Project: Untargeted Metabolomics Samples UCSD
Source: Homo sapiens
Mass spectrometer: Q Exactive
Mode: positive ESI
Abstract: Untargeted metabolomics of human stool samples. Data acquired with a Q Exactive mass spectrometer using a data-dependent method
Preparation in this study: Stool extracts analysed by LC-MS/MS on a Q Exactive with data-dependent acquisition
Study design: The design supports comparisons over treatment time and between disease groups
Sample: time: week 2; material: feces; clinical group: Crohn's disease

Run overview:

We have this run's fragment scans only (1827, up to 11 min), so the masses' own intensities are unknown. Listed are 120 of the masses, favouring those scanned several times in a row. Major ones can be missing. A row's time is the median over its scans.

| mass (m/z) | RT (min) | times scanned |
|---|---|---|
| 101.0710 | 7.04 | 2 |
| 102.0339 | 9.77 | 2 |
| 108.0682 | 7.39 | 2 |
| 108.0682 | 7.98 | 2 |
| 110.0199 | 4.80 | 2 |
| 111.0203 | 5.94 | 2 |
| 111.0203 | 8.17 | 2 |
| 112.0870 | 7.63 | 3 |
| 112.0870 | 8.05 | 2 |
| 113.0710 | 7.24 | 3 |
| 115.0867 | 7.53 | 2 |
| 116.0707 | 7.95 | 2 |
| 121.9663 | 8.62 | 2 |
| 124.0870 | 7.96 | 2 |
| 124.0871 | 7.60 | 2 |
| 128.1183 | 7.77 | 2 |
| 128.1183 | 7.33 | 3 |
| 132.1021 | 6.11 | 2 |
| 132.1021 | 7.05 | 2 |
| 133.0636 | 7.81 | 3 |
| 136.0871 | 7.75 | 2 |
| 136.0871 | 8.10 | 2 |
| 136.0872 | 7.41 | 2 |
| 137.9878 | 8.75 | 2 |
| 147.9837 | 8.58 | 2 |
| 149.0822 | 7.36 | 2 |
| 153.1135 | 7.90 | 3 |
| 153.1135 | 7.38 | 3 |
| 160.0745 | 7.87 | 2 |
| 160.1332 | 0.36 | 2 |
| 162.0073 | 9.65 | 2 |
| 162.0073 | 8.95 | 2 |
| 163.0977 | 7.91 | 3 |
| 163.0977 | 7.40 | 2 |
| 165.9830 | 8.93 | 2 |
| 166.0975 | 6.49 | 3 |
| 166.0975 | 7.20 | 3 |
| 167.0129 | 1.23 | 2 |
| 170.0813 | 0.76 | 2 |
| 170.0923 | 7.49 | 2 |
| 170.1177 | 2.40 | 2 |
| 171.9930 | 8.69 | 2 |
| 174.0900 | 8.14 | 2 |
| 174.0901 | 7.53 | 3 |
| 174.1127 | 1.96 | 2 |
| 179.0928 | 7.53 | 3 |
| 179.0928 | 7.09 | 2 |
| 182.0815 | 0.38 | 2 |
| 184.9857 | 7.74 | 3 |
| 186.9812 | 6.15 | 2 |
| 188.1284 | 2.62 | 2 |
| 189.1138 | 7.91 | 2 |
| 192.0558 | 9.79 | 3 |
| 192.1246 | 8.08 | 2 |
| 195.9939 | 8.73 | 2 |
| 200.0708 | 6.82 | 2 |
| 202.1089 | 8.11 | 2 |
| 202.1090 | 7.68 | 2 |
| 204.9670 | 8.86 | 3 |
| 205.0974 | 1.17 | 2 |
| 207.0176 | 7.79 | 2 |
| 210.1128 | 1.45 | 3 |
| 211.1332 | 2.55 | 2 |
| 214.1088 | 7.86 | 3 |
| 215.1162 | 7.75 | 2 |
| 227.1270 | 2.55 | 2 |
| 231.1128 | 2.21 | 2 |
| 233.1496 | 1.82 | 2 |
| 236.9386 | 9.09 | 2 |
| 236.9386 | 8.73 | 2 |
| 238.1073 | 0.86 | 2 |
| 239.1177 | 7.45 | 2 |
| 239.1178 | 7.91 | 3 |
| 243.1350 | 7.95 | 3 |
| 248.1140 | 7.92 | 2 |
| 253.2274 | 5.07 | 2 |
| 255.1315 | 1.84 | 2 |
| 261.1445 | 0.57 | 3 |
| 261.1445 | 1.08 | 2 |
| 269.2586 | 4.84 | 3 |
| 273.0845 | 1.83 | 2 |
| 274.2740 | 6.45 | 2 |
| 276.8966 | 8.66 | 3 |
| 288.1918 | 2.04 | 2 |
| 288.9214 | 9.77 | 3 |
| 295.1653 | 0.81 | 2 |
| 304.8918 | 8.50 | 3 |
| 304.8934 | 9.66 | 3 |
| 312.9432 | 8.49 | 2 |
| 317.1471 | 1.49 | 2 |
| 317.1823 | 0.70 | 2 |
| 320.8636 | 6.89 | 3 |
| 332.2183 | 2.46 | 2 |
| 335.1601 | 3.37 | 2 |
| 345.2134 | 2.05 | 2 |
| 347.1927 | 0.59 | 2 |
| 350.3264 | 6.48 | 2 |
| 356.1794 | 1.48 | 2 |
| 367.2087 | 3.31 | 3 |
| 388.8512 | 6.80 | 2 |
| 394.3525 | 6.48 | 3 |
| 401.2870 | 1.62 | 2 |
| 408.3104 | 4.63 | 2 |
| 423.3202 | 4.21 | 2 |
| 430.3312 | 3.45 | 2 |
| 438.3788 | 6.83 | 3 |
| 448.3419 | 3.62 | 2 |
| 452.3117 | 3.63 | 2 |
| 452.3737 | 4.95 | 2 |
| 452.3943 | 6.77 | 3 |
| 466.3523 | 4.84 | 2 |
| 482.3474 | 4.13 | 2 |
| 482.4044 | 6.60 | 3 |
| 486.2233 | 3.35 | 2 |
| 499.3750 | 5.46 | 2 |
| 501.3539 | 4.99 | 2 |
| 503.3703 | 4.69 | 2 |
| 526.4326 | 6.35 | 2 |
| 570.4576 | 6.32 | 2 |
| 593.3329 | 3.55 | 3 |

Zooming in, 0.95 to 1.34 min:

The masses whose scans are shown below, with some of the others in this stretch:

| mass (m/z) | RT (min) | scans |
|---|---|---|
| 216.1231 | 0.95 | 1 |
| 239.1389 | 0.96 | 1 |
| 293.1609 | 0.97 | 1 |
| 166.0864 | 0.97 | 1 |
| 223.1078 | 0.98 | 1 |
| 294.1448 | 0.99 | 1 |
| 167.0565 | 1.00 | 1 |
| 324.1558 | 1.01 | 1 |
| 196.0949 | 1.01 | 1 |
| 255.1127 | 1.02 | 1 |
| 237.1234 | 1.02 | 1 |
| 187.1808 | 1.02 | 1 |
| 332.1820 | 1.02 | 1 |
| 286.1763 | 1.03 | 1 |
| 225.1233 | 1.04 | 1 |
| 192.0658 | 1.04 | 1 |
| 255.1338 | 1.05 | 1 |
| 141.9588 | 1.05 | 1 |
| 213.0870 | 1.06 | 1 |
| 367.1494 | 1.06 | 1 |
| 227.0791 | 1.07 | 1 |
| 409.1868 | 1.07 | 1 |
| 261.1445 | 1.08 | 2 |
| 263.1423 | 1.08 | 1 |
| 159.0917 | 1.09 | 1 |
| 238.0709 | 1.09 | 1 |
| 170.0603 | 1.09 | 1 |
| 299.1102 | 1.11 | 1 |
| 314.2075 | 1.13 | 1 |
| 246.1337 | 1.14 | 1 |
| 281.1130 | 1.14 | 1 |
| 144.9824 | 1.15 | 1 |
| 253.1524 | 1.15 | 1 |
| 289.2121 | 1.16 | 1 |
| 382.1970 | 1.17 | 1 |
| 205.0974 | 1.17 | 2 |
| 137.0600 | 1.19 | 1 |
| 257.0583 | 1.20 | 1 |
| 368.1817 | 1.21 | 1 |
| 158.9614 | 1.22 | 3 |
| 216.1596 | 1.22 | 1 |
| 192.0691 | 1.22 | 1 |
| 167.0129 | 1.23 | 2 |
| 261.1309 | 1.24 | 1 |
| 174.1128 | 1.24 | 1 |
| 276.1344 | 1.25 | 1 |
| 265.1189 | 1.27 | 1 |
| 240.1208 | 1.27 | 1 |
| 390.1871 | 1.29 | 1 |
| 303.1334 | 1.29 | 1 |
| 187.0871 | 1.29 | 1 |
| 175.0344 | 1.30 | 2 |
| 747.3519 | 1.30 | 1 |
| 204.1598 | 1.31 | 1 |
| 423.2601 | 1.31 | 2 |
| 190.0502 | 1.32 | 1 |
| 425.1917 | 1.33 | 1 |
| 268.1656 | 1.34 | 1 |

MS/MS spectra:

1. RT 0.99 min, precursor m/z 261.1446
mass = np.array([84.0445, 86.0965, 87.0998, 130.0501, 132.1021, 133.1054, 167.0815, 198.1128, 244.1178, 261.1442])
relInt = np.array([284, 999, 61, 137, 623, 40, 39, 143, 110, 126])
Putatively gamma-Glutamylleucine (C11H20N2O5, [M+H]+): CC(C)CC(NC(=O)CCC(N)C(=O)O)C(=O)O No standard was run, so an isomer is possible.
Peak formulas, by exact mass:
261.1442 = C11H21N2O5+ precursor
244.1178 = C11H18NO5+ (loss of NH3)
198.1128 = C10H16NO3+ (loss of CH5NO2)
132.1021 = C6H14NO2+
130.0501 = C5H8NO3+
86.0965 = C5H12N+
84.0445 = C4H6NO+

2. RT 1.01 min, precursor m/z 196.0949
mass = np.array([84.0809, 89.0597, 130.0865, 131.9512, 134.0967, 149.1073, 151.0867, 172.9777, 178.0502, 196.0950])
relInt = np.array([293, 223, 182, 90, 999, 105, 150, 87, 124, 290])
Best ion formula, uncertain: C8H15NNaO3+. Another ion of the same compound would help confirm this.

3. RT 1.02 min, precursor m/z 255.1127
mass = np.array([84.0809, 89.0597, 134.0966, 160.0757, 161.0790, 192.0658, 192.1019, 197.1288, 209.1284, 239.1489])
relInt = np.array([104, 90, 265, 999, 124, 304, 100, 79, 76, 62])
Fragments with one fitting formula: 134.0966 C9H12N+, 89.0597 C4H9O2+, 84.0809 C5H10N+. No formula scored well. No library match.

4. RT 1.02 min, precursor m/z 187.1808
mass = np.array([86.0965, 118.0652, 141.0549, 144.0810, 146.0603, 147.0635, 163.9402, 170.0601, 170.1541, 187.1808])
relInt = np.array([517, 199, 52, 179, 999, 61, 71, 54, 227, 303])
Ion C10H23N2O+, likely [M+H]+ of C10H22N2O; structure open. Much of the strong signal is not assigned to this ion.

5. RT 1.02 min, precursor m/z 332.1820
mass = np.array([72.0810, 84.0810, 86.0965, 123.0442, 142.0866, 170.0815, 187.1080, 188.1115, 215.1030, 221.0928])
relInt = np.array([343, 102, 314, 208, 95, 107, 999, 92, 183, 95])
Tentatively Asp-Val-Val, CC(C)C(NC(=O)C(NC(=O)C(N)CC(=O)O)C(C)C)C(=O)O or a related isomer (C14H25N3O6, [M+H]+).
Peak formulas, by exact mass:
221.0928 = C11H13N2O3+
215.1030 = C9H15N2O4+
187.1080 = C8H15N2O3+
170.0815 = C8H12NO3+
142.0866 = C7H12NO2+
123.0442 = C7H7O2+
86.0965 = C5H12N+
84.0810 = C5H10N+
72.0810 = C4H10N+

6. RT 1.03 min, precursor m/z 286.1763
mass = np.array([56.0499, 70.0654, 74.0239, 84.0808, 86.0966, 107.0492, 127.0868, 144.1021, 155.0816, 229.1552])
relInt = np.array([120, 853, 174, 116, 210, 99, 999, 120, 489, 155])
Ion C13H24N3O4+, likely [M+H]+ of C13H23N3O4; structure open.
Peak formulas, by exact mass:
229.1552 = C11H21N2O3+ (loss of C2H3NO)
155.0816 = C7H11N2O2+
144.1021 = C7H14NO2+
127.0868 = C6H11N2O+
107.0492 = C7H7O+
86.0966 = C5H12N+
84.0808 = C5H10N+
74.0239 = C2H4NO2+
70.0654 = C4H8N+
56.0499 = C3H6N+
Structure candidates for C13H23N3O4 [M+H]+, most likely first:
15% Gly-Pro-Ile, CCC(C)C(NC(=O)C1CCCN1C(=O)CN)C(=O)O
10% Gly-Pro-Leu, CC(C)CC(NC(=O)C1CCCN1C(=O)CN)C(=O)O
75% other

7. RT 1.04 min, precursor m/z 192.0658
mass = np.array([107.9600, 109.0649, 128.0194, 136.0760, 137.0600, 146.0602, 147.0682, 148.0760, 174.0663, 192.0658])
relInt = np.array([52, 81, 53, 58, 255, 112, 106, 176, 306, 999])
Ion C10H10NO3+, likely [M+H]+ of C10H9NO3; structure open. This scan alone may not settle the call.
Peak formulas, by exact mass:
192.0658 = C10H10NO3+ precursor
148.0760 = C9H10NO+ (loss of CO2)
147.0682 = C9H9NO+•
146.0602 = C9H8NO+ (loss of CH2O2)
137.0600 = C8H9O2+ (loss of C2HNO)
136.0760 = C8H10NO+ (loss of C2O2)
109.0649 = C7H9O+ (loss of C3HNO2)

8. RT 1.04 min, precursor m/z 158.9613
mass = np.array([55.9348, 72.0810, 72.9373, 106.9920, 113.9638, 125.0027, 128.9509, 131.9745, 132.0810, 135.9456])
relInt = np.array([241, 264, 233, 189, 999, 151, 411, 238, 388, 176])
Reads as salt cluster ion.

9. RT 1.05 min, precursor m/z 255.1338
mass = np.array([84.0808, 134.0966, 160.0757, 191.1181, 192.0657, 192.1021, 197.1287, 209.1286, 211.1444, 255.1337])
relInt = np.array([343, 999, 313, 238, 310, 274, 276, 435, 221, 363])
Ion formula C12H19N2O4+; adduct and structure open.
Peak formulas, by exact mass:
255.1337 = C12H19N2O4+ precursor
211.1444 = C11H19N2O2+ (loss of CO2)
209.1286 = C11H17N2O2+ (loss of CH2O2)
197.1287 = C10H17N2O2+ (loss of C2H2O2)
192.1021 = C11H14NO2+ (loss of CH5NO2)
192.0657 = C10H10NO3+
191.1181 = C11H15N2O+ (loss of CH2O2 + H2O)
160.0757 = C10H10NO+
134.0966 = C9H12N+
84.0808 = C5H10N+

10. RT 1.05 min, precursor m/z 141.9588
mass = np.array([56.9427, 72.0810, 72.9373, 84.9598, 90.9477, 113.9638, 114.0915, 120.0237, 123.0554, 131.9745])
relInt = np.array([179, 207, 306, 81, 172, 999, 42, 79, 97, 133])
Reads as inorganic or metal-containing ion.

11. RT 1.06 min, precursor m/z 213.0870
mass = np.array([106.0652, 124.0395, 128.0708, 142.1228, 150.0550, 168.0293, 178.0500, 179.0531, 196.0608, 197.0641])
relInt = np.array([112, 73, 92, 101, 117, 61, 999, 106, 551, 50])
Ion C9H13N2O4+, likely [M+NH4]+ of C9H9NO4; structure open.
Peak formulas, by exact mass:
196.0608 = C9H10NO4+ (loss of NH3)
178.0500 = C9H8NO3+ (loss of H2O + NH3)
168.0293 = C7H6NO4+ (loss of C2H7N)
150.0550 = C8H8NO2+ (loss of CH5NO2)
128.0708 = C6H10NO2+ (loss of C3H3NO2)
124.0395 = C6H6NO2+ (loss of C3H7NO2)
106.0652 = C7H8N+

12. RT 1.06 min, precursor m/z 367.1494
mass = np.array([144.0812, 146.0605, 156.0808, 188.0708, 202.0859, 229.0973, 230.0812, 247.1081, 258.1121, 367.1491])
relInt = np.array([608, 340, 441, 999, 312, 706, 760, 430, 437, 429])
Tentatively Tryptophan 2-C-mannoside, NC(Cc1c(C2OC(CO)C(O)C(O)C2O)[nH]c2ccccc12)C(=O)O (C17H22N2O7, [M+H]+).
Peak formulas, by exact mass:
367.1491 = C17H23N2O7+ precursor
258.1121 = C15H16NO3+
247.1081 = C13H15N2O3+
230.0812 = C13H12NO3+
229.0973 = C13H13N2O2+
202.0859 = C12H12NO2+
188.0708 = C11H10NO2+
156.0808 = C11H10N+
146.0605 = C9H8NO+
144.0812 = C10H10N+
Structure candidates for C17H22N2O7 [M+H]+, most likely first:
53% Tryptophan 2-C-mannoside, NC(Cc1c(C2OC(CO)C(O)C(O)C2O)[nH]c2ccccc12)C(=O)O
12% 1-beta-D-Glucopyranosyl-L-tryptophan, NC(Cc1cn(C2OC(CO)C(O)C(O)C2O)c2ccccc12)C(=O)O
7% O=C(O)C1Cc2c([nH]c3ccccc23)C(C(O)C(O)C(O)C(O)CO)N1
3% NC(Cc1c[nH]c2ccccc12)C(=O)OC1C(O)OC(CO)C(O)C1O
25% other

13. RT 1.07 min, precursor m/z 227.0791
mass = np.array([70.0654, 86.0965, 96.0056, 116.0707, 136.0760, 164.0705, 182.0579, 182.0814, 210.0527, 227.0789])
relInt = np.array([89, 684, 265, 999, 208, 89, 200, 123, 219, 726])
Tentatively Tryptophan, NC(Cc1c[nH]c2ccccc12)C(=O)O (C11H12N2O2, [M+Na]+).
Peak formulas, by exact mass:
227.0789 = C11H12N2NaO2+ precursor
210.0527 = C11H9NNaO2+ (loss of NH3)
182.0814 = C10H11N2Na+•
182.0579 = C10H9NNaO+ (loss of CH3NO)
164.0705 = C9H10NO2+ (loss of C2H2NNa)
136.0760 = C8H10NO+ (loss of C3H2NNaO)
116.0707 = C5H10NO2+
96.0056 = C2H3NNaO2+
70.0654 = C4H8N+
Structure candidates for C11H12N2O2 [M+Na]+, most likely first:
57% Tryptophan, NC(Cc1c[nH]c2ccccc12)C(=O)O
43% other

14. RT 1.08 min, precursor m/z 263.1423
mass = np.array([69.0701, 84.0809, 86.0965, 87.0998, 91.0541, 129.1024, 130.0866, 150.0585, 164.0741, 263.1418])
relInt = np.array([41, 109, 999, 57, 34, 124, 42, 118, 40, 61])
Tentatively Leu-met, CSCCC(NC(=O)C(N)CC(C)C)C(=O)O or a related isomer (C11H22N2O3S, [M+H]+). This scan alone may not settle the call.
Peak formulas, by exact mass:
263.1418 = C11H23N2O3S+ precursor
164.0741 = C6H14NO2S+ (loss of C5H9NO)
150.0585 = C5H12NO2S+
130.0866 = C6H12NO2+
129.1024 = C6H13N2O+
86.0965 = C5H12N+
84.0809 = C5H10N+
69.0701 = C5H9+
Structure candidates for C11H22N2O3S [M+H]+, most likely first:
20% Leu-met, CSCCC(NC(=O)C(N)CC(C)C)C(=O)O
6% H-Ile-Met-OH, CCC(C)C(N)C(=O)NC(CCSC)C(=O)O
74% other

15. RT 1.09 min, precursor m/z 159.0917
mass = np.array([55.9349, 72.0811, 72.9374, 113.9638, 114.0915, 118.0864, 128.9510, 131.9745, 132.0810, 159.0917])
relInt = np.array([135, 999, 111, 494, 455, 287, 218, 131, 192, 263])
Best ion formula, uncertain: C10H11N2+. Much of the strong signal is not assigned to this ion.

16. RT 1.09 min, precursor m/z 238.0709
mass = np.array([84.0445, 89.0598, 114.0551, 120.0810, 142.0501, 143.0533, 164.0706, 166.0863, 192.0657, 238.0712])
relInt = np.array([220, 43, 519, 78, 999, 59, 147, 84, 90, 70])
Tentatively O=C(CN1C(=O)CCC1C(=O)O)c1ccco1 (C11H11NO5, [M+H]+).
Peak formulas, by exact mass:
238.0712 = C11H12NO5+ precursor
192.0657 = C10H10NO3+ (loss of CH2O2)
166.0863 = C9H12NO2+ (loss of C2O3)
164.0706 = C9H10NO2+ (loss of C2H2O3)
142.0501 = C6H8NO3+ (loss of C5H4O2)
120.0810 = C8H10N+
114.0551 = C5H8NO2+
84.0445 = C4H6NO+
Structure candidates for C11H11NO5 [M+H]+, most likely first:
70% O=C(CN1C(=O)CCC1C(=O)O)c1ccco1
30% other

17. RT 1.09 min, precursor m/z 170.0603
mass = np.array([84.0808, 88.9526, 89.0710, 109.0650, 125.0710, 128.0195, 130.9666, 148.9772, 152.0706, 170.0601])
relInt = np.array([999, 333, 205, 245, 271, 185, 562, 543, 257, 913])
Best ion formula, uncertain: C11H8NO+. This scan alone may not settle the call. Much of the strong signal is not assigned to this ion.

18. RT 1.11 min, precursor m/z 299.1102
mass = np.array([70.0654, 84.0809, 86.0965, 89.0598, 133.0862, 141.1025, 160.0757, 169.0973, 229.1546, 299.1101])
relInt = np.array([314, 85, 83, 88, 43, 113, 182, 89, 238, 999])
Fragments with one fitting formula: 169.0973 C8H13N2O2+, 141.1025 C7H13N2O+, 133.0862 C6H13O3+, 89.0598 C4H9O2+, 86.0965 C5H12N+, 84.0809 C5H10N+, 70.0654 C4H8N+. No formula scored well. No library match.

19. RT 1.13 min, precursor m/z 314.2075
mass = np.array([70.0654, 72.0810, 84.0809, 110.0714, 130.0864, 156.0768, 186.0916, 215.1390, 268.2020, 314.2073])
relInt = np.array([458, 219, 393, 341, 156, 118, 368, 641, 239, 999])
Ion C15H28N3O4+, likely [M+H]+ of C15H27N3O4; structure open.
Peak formulas, by exact mass:
314.2073 = C15H28N3O4+ precursor
268.2020 = C14H26N3O2+ (loss of CH2O2)
215.1390 = C10H19N2O3+ (loss of C5H9NO)
186.0916 = C12H12NO+
156.0768 = C6H10N3O2+
130.0864 = C6H12NO2+
110.0714 = C5H8N3+
84.0809 = C5H10N+
72.0810 = C4H10N+
70.0654 = C4H8N+
Structure candidates for C15H27N3O4 [M+H]+, most likely first:
14% Pro-Val-Val, CC(C)C(NC(=O)C(NC(=O)C1CCCN1)C(C)C)C(=O)O
4% Val-Pro-Val, CC(C)C(N)C(=O)N1CCCC1C(=O)NC(C(=O)O)C(C)C
82% other

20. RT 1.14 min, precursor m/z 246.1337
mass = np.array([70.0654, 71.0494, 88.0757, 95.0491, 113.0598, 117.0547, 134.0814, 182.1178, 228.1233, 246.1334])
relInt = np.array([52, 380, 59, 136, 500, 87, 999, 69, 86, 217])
Ion C11H20NO5+, likely [M+H]+ of C11H19NO5; structure open.
Peak formulas, by exact mass:
246.1334 = C11H20NO5+ precursor
228.1233 = C11H18NO4+ (loss of H2O)
182.1178 = C10H16NO2+ (loss of CH2O2 + H2O)
134.0814 = C5H12NO3+
117.0547 = C5H9O3+
113.0598 = C6H9O2+
95.0491 = C6H7O+
88.0757 = C4H10NO+
71.0494 = C4H7O+
70.0654 = C4H8N+
Structure candidates for C11H19NO5 [M+H]+, most likely first:
16% CC(=CC(=O)NCCCC(O)C(=O)O)CCO (in silico)
84% other

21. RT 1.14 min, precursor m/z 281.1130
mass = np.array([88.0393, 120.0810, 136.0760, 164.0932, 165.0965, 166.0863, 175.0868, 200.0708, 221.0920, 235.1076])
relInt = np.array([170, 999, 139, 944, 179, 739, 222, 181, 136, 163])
Likely Asp-Phe, NC(CC(=O)O)C(=O)NC(Cc1ccccc1)C(=O)O or a close isomer (C13H16N2O5, [M+H]+). Likely class: Carboxylic acids and derivatives.
Peak formulas, by exact mass:
235.1076 = C12H15N2O3+ (loss of CH2O2)
221.0920 = C11H13N2O3+ (loss of C2H4O2)
200.0708 = C12H10NO2+
175.0868 = C10H11N2O+
166.0863 = C9H12NO2+
136.0760 = C8H10NO+
120.0810 = C8H10N+
88.0393 = C3H6NO2+

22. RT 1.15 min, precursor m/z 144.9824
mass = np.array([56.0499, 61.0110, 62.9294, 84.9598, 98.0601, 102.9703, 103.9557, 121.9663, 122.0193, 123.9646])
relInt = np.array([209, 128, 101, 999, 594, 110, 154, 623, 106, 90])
Probably not a sample metabolite as such: iron adduct ion, FeC3H7NO2+. This scan alone may not settle the call.

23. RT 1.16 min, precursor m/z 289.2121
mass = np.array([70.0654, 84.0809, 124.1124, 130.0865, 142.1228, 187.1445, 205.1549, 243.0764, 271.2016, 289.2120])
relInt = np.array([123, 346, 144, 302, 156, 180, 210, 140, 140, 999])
Ion C14H29N2O4+, likely [M+H]+ of C14H28N2O4; structure open.
Peak formulas, by exact mass:
289.2120 = C14H29N2O4+ precursor
271.2016 = C14H27N2O3+ (loss of H2O)
205.1549 = C9H21N2O3+ (loss of C5H8O)
187.1445 = C9H19N2O2+
142.1228 = C8H16NO+
130.0865 = C6H12NO2+
124.1124 = C8H14N+
84.0809 = C5H10N+
70.0654 = C4H8N+

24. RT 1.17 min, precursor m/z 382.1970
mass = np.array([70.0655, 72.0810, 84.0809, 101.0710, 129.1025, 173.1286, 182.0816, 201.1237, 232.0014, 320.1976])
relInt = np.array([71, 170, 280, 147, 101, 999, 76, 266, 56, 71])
Tentatively Thr-Val-Tyr, CC(C)C(NC(=O)C(N)C(C)O)C(=O)NC(Cc1ccc(O)cc1)C(=O)O or a related isomer (C18H27N3O6, [M+H]+).
Peak formulas, by exact mass:
320.1976 = C17H26N3O3+ (loss of CH2O3)
201.1237 = C9H17N2O3+
182.0816 = C9H12NO3+
173.1286 = C8H17N2O2+
129.1025 = C6H13N2O+
101.0710 = C4H9N2O+
84.0809 = C5H10N+
72.0810 = C4H10N+
70.0655 = C4H8N+
Structure candidates for C18H27N3O6 [M+H]+, most likely first:
20% Thr-Val-Tyr, CC(C)C(NC(=O)C(N)C(C)O)C(=O)NC(Cc1ccc(O)cc1)C(=O)O
5% Val-Thr-Tyr, CC(C)C(N)C(=O)NC(C(=O)NC(Cc1ccc(O)cc1)C(=O)O)C(C)O
5% Ser-Ile-Tyr, CCC(C)C(NC(=O)C(N)CO)C(=O)NC(Cc1ccc(O)cc1)C(=O)O
70% other

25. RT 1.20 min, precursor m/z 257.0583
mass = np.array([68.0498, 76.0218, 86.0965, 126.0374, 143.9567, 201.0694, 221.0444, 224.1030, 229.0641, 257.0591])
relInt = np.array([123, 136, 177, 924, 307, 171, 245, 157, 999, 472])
Losses from the precursor: CO to 229.0641. Fragments with one fitting formula: 68.0498 C4H6N+. No formula scored well. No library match.

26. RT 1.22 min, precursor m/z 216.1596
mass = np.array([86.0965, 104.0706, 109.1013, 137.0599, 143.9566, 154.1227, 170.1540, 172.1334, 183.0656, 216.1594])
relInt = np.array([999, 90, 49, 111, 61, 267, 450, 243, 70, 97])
Ion C11H22NO3+, likely [M+H]+ of C11H21NO3; structure open.
Peak formulas, by exact mass:
216.1594 = C11H22NO3+ precursor
172.1334 = C9H18NO2+ (loss of C2H4O)
170.1540 = C10H20NO+ (loss of CH2O2)
154.1227 = C9H16NO+ (loss of C2H6O2)
109.1013 = C8H13+
104.0706 = C4H10NO2+
86.0965 = C5H12N+

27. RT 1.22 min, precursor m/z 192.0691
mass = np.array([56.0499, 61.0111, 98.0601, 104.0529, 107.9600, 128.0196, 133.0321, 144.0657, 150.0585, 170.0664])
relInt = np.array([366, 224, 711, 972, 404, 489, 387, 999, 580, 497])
Level 3: C7H13NO3S | [M+H]+ | N-acetyl-dl-methionine or isomer | CSCCC(NC(C)=O)C(=O)O The spectrum does not separate it from CCCC(=O)NC(CS)C(=O)O.
Peak formulas, by exact mass:
150.0585 = C5H12NO2S+ (loss of C2H2O)
144.0657 = C6H10NO3+ (loss of CH4S)
133.0321 = C5H9O2S+ (loss of C2H5NO)
104.0529 = C4H10NS+ (loss of C3H4O3)
98.0601 = C5H8NO+ (loss of C2H6O2S)
61.0111 = C2H5S+
56.0499 = C3H6N+

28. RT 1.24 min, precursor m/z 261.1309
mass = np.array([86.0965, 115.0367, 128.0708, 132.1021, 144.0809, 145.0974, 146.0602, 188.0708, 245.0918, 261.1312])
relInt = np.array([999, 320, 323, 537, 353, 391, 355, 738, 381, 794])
Fragments with one fitting formula: 145.0974 C6H13N2O2+, 132.1021 C6H14NO2+, 128.0708 C6H10NO2+, 86.0965 C5H12N+. No formula scored well. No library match.

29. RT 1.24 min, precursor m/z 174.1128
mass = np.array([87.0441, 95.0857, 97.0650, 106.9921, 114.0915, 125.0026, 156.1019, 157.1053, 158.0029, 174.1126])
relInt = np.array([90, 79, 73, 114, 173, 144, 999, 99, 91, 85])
Ion C8H16NO3+, likely [M+H]+ of C8H15NO3; structure open.
Peak formulas, by exact mass:
174.1126 = C8H16NO3+ precursor
156.1019 = C8H14NO2+ (loss of H2O)
114.0915 = C6H12NO+ (loss of C2H4O2)
97.0650 = C6H9O+ (loss of C2H7NO2)
95.0857 = C7H11+ (loss of CH5NO3)
87.0441 = C4H7O2+ (loss of C4H9NO)

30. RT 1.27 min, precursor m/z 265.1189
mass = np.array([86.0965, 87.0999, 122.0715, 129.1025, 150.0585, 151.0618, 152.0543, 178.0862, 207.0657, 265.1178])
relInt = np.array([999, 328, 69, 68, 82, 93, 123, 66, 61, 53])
Fragments with one fitting formula: 129.1025 C6H13N2O+, 122.0715 C6H8N3+, 86.0965 C5H12N+. No formula scored well. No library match.

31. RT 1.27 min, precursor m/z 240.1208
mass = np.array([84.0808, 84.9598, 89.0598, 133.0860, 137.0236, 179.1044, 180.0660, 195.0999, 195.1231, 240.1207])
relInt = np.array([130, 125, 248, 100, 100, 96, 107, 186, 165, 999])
Ion C10H19NNaO4+, likely [M+Na]+ of C10H19NO4; structure open. Another ion of the same compound would help confirm this.
Peak formulas, by exact mass:
240.1207 = C10H19NNaO4+ precursor
195.0999 = C9H16NaO3+ (loss of CH3NO)
179.1044 = C9H16NaO2+ (loss of CH3NO2)
133.0860 = C6H13O3+
89.0598 = C4H9O2+
84.0808 = C5H10N+

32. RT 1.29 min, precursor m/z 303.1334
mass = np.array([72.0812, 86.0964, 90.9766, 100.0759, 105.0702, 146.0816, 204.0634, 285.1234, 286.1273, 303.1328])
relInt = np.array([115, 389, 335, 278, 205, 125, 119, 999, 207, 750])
Ion C16H19N2O4+, likely [M+H]+ of C16H18N2O4; structure open. This scan alone may not settle the call.
Peak formulas, by exact mass:
303.1328 = C16H19N2O4+ precursor
285.1234 = C16H17N2O3+ (loss of H2O)
146.0816 = C6H12NO3+
105.0702 = C8H9+
100.0759 = C5H10NO+
86.0964 = C5H12N+
72.0812 = C4H10N+

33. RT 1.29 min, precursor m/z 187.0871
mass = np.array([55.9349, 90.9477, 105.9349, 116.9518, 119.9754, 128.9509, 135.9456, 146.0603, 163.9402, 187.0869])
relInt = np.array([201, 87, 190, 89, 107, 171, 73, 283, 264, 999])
Best ion formula, uncertain: C11H11N2O+. Another ion of the same compound would help confirm this.

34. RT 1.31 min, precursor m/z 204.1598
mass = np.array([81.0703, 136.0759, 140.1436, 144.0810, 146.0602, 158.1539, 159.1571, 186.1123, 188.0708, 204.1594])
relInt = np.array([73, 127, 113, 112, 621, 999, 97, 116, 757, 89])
Ion C10H22NO3+, likely [M+H]+ of C10H21NO3; structure open. Much of the strong signal is not assigned to this ion.

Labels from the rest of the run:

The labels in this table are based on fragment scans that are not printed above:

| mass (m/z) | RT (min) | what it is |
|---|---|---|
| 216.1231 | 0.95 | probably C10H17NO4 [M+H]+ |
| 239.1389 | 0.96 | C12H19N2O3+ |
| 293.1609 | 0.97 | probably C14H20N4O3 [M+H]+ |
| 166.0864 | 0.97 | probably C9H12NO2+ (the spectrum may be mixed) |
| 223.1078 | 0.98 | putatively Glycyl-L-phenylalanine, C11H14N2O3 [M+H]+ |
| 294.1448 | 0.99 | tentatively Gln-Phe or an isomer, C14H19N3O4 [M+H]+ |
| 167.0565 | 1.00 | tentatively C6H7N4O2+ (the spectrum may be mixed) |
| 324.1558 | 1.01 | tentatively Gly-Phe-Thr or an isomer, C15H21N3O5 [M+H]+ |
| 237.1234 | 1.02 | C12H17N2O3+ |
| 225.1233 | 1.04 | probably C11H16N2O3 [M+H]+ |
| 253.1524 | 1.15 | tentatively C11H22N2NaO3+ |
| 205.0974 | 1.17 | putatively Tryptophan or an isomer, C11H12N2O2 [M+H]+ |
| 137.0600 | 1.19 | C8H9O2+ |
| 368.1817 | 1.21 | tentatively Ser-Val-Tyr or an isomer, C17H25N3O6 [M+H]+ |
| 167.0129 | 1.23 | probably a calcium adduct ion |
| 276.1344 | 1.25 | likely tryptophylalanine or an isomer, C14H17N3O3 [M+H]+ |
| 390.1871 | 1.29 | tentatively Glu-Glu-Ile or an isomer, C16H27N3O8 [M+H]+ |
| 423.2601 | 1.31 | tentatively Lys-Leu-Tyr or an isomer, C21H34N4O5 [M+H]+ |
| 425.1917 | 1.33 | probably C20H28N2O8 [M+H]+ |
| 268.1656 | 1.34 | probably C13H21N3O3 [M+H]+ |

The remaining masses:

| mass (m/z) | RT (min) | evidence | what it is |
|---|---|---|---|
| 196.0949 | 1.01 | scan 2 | tentatively C8H15NNaO3+ |
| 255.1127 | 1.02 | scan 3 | unknown |
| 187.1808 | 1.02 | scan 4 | probably C10H22N2O [M+H]+ (the spectrum may be mixed) |
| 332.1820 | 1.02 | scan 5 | tentatively Asp-Val-Val or an isomer, C14H25N3O6 [M+H]+ |
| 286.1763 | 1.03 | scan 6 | probably C13H23N3O4 [M+H]+ |
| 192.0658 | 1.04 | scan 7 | probably C10H9NO3 [M+H]+ |
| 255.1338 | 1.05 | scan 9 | C12H19N2O4+ |
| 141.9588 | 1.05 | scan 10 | probably an inorganic or metal-containing ion |
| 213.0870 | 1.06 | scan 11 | probably C9H9NO4 [M+NH4]+ |
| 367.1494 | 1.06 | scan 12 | tentatively Tryptophan 2-C-mannoside, C17H22N2O7 [M+H]+ |
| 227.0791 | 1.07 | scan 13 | tentatively Tryptophan, C11H12N2O2 [M+Na]+ |
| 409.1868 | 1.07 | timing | probably [2M+H]+ of the molecule that gives 227.0791 (tentatively Tryptophan) |
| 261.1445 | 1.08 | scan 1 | putatively gamma-Glutamylleucine or an isomer, C11H20N2O5 [M+H]+ |
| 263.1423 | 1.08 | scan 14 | tentatively Leu-met or an isomer, C11H22N2O3S [M+H]+ |
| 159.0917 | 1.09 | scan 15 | tentatively C10H11N2+ (the spectrum may be mixed) |
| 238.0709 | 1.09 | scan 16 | tentatively O=C(CN1C(=O)CCC1C(=O)O)c1ccco1, C11H11NO5 [M+H]+ |
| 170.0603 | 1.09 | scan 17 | tentatively C11H8NO+ (the spectrum may be mixed) |
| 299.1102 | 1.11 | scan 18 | unknown |
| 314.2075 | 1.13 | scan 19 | probably C15H27N3O4 [M+H]+ |
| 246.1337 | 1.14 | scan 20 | probably C11H19NO5 [M+H]+ |
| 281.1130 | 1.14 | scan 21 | likely Asp-Phe or an isomer, C13H16N2O5 [M+H]+ |
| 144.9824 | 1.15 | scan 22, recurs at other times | probably an iron adduct ion (perhaps background, or a peak's tail) |
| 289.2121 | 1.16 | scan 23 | probably C14H28N2O4 [M+H]+ |
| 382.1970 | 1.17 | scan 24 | tentatively Thr-Val-Tyr or an isomer, C18H27N3O6 [M+H]+ |
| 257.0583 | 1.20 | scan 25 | unknown |
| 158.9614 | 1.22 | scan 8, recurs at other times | probably a salt cluster ion (perhaps background, or a peak's tail) |
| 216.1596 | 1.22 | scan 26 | probably C11H21NO3 [M+H]+ |
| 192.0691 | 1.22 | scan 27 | tentatively N-acetyl-dl-methionine or an isomer, C7H13NO3S [M+H]+ |
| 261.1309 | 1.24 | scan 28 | unknown |
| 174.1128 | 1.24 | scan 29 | probably C8H15NO3 [M+H]+ |
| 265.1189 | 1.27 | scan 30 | unknown |
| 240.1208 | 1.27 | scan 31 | probably C10H19NO4 [M+Na]+ |
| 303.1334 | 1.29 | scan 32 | probably C16H18N2O4 [M+H]+ |
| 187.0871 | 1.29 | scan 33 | tentatively C11H11N2O+ |
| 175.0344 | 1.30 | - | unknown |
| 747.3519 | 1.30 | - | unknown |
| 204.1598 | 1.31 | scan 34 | probably C10H21NO3 [M+H]+ (the spectrum may be mixed) |
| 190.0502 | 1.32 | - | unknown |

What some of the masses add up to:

- At 1.07 min, 2 masses probably come from one molecule, tentatively Tryptophan (C11H12N2O2): 227.0791 [M+Na]+ and 409.1868 [2M+H]+.